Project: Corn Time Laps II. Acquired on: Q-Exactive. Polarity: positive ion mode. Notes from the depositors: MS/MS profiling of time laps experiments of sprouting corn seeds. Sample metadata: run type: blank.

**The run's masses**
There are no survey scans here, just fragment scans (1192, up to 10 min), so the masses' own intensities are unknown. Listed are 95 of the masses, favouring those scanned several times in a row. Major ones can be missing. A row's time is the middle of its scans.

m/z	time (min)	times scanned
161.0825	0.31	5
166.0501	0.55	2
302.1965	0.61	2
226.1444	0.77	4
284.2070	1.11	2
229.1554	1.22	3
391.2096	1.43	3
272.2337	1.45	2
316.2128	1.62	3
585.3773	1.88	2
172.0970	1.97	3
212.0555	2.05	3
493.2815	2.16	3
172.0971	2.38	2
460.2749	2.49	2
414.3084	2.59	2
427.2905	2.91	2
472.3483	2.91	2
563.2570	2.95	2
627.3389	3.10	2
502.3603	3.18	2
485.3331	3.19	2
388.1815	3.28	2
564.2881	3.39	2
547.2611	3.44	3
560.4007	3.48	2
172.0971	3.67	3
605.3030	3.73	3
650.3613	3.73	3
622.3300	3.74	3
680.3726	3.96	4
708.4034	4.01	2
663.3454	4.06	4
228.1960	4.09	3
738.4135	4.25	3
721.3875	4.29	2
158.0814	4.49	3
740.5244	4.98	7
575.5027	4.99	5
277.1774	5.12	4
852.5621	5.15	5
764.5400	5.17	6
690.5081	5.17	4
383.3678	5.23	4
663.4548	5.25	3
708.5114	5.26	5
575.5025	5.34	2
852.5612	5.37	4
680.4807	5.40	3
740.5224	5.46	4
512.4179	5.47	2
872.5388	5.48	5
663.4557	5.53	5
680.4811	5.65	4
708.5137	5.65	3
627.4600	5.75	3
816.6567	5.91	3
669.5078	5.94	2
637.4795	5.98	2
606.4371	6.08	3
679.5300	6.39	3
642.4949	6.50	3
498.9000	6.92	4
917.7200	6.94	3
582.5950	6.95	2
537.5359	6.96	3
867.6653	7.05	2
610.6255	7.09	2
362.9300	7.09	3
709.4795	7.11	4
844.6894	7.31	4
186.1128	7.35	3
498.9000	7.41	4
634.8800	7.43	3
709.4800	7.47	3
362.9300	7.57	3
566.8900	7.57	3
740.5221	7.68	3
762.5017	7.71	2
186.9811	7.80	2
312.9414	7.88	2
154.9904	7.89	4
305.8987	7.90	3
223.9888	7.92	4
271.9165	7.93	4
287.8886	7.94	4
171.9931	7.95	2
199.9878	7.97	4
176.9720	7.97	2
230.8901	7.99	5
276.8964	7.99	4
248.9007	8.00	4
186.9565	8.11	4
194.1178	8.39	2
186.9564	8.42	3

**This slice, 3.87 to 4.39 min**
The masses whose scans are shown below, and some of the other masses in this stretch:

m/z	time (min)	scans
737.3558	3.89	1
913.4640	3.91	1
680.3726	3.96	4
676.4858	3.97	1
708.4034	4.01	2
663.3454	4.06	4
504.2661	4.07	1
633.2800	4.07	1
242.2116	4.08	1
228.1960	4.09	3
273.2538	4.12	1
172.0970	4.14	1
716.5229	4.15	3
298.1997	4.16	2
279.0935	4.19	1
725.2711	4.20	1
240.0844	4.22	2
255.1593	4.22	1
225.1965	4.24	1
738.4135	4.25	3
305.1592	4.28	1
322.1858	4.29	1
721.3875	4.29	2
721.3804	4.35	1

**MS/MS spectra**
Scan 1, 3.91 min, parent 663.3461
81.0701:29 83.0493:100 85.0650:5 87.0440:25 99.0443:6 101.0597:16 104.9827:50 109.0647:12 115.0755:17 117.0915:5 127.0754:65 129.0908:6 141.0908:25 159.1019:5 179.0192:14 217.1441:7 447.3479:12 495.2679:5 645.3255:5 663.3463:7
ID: Formula candidates: C39H52O7P+, score 0.09. By mass alone: 159.1019 C8H15O3+, 117.0915 C6H13O2+, 87.0440 C4H7O2+, 81.0701 C6H9+.

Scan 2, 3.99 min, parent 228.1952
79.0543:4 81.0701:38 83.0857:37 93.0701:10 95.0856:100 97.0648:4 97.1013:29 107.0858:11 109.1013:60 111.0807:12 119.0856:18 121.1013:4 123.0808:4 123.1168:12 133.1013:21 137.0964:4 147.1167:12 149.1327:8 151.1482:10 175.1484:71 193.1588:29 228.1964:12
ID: Composition C13H26NO2+; not identified further. Likely class: Fatty Acyls.

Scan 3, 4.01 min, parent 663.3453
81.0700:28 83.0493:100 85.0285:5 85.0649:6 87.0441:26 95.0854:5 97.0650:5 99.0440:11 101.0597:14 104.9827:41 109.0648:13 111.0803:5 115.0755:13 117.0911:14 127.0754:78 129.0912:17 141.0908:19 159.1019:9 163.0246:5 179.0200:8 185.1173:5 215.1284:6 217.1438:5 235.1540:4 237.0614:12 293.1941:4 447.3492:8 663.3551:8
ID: By mass alone: 159.1019 C8H15O3+, 87.0441 C4H7O2+, 85.0285 C4H5O2+, 81.0700 C6H9+.

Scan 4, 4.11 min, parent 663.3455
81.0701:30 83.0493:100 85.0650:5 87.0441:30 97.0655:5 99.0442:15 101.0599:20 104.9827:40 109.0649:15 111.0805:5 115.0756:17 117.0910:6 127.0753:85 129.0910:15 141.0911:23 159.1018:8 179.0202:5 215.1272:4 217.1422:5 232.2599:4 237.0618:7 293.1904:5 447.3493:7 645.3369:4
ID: By mass alone: 87.0441 C4H7O2+, 81.0701 C6H9+.

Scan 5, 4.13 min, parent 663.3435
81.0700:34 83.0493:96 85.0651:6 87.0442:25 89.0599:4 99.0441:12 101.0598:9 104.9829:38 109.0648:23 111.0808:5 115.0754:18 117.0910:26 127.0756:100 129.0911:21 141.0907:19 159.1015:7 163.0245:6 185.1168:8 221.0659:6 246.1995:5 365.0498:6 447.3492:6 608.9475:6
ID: By mass alone: 87.0442 C4H7O2+, 85.0651 C5H9O+, 81.0700 C6H9+.

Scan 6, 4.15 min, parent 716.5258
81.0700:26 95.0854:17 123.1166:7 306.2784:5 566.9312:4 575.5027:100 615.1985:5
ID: [M+H]+ of PE 34:2, C39H74NO8P (rule-based lipid annotation). Sum composition; the individual chains are not resolved.

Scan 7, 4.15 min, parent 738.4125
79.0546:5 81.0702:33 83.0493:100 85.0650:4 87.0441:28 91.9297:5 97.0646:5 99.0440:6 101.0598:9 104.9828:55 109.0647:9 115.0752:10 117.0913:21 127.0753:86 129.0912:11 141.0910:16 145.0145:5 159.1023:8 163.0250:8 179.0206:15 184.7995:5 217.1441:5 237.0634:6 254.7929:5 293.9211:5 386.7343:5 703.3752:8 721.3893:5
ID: Formula candidates: C44H56N3O7+, score 0.14. By mass alone: 159.1023 C8H15O3+, 117.0913 C6H13O2+, 87.0441 C4H7O2+, 81.0702 C6H9+.

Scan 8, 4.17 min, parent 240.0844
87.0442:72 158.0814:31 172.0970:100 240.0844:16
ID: Ion C9H15NNaO5+, likely [M+Na]+ of C9H15NO5; structure open. Likely class: Carboxylic acids and derivatives. This ion alone may not settle the call.

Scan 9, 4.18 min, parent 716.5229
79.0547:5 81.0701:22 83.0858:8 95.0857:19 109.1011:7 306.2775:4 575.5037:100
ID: [M+H]+ of PE 34:2, C39H74NO8P (rule-based lipid annotation).

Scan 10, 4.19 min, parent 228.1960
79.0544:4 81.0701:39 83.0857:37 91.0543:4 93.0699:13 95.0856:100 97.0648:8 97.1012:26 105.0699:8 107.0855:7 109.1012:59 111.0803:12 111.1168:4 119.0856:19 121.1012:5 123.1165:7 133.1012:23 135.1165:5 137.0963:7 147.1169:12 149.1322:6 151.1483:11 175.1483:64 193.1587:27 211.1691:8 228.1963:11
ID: Composition C13H26NO2+; not identified further. Likely class: Fatty Acyls.

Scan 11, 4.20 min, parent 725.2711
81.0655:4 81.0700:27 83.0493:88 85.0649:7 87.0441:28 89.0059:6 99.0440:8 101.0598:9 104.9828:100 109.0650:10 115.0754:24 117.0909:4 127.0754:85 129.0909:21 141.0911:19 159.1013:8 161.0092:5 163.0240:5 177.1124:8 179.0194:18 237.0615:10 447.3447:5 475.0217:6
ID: Formula candidates: C27H49O22+, score 0.30. By mass alone: 87.0441 C4H7O2+, 81.0700 C6H9+.

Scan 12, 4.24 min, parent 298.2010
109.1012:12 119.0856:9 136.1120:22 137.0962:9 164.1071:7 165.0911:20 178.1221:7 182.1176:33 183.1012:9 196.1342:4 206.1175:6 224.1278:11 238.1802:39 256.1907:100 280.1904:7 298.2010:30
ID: Tentative composition C16H28NO4+.

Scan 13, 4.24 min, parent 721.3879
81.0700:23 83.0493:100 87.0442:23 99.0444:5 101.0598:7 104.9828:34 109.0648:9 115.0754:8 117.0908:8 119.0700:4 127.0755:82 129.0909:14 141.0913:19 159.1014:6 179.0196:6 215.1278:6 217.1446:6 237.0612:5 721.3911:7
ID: Formula candidates: C31H61O18+, score 0.10; C42H58O8P+, score 0.08. By mass alone: 87.0442 C4H7O2+, 81.0700 C6H9+.

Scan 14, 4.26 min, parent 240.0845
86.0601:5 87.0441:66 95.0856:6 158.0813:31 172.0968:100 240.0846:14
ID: Ion C9H15NNaO5+, likely [M+Na]+ of C9H15NO5; structure open. Likely class: Carboxylic acids and derivatives. This ion alone may not settle the call.

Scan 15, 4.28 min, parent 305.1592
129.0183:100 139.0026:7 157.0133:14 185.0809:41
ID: [M+H]+ of C14H24O7; a weak lead is 5-butoxy-3-butoxycarbonyl-3-hydroxy-5-oxopentanoic acid, CCCCOC(=O)CC(O)(CC(=O)O)C(=O)OCCCC or something close to it. Likely class: Carboxylic acids and derivatives.
Candidates for C14H24O7 [M+H]+, with the chance of each: 36% 5-butoxy-3-butoxycarbonyl-3-hydroxy-5-oxopentanoic acid, CCCCOC(=O)CC(O)(CC(=O)O)C(=O)OCCCC | 22% 1,3-Dibutyl citrate, CCCCOC(=O)CC(O)(CC(=O)OCCCC)C(=O)O | 3% CCCCOC(=O)CC(O)(CC(=O)OCC)C(=O)OCC | 39% something else

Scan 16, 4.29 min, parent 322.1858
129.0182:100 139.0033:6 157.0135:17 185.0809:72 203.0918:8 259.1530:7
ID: Comes out with scan 15, and the two masses fit one molecule, C14H24O7, as [M+H]+ there and [M+NH4]+ here. From this scan alone: [M+NH4]+ of C14H24O7; a weak lead is 1,3-Dibutyl citrate, CCCCOC(=O)CC(O)(CC(=O)OCCCC)C(=O)O or something close to it. Likely class: Carboxylic acids and derivatives.
Candidates for C14H24O7 [M+NH4]+, with the chance of each: 28% 1,3-Dibutyl citrate, CCCCOC(=O)CC(O)(CC(=O)OCCCC)C(=O)O | 9% 5-butoxy-3-butoxycarbonyl-3-hydroxy-5-oxopentanoic acid, CCCCOC(=O)CC(O)(CC(=O)O)C(=O)OCCCC | 63% something else

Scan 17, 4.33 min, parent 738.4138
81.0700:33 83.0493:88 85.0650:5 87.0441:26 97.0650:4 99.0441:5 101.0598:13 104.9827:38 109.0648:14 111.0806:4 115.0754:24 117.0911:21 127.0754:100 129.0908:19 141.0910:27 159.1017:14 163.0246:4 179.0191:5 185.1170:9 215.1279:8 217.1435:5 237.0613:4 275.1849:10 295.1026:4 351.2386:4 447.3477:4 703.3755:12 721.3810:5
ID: Losses from the precursor: H2O + NH3 to 703.3755. By mass alone: 87.0441 C4H7O2+, 81.0700 C6H9+.

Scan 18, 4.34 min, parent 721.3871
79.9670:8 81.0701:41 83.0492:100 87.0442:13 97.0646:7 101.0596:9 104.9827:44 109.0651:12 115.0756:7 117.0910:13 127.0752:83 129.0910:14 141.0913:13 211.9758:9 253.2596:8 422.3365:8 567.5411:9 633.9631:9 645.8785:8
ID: By mass alone: 141.0913 C8H13O2+, 109.0651 C7H9O+, 87.0442 C4H7O2+, 81.0701 C6H9+.

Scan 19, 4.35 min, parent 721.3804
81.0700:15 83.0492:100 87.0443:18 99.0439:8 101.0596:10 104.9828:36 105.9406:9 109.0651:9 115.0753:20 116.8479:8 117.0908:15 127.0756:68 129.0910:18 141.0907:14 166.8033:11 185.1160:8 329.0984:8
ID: Formula candidates: C38H57O13+, score 0.24. By mass alone: 87.0443 C4H7O2+, 81.0700 C6H9+.

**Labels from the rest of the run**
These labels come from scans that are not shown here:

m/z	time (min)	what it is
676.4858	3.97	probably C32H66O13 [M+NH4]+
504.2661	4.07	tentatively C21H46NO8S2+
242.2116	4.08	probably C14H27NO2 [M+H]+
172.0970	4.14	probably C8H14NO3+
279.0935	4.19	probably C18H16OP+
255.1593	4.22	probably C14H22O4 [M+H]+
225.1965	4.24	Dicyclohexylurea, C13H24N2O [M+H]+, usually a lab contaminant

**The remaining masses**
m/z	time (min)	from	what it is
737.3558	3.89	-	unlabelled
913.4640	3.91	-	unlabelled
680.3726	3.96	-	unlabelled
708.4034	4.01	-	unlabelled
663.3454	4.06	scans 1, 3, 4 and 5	unlabelled
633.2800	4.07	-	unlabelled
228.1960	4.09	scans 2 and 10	C13H26NO2+
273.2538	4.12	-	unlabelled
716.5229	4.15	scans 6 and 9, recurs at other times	PE 34:2, C39H74NO8P [M+H]+ (perhaps background, or a peak's tail)
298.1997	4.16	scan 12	tentatively C16H28NO4+
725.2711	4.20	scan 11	unlabelled
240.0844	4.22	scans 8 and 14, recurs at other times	probably C9H15NO5 [M+Na]+ (perhaps background, or a peak's tail)
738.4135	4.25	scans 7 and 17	unlabelled
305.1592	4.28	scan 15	tentatively 5-butoxy-3-butoxycarbonyl-3-hydroxy-5-oxopentanoic acid or an isomer, C14H24O7 [M+H]+
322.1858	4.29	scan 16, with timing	tentatively 1,3-Dibutyl citrate or an isomer, C14H24O7 [M+NH4]+, usually a lab contaminant, though it may just be [M+NH4]+ of the molecule that gives 305.1592 (C14H24O7)
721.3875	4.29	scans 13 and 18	unlabelled
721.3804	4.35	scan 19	unlabelled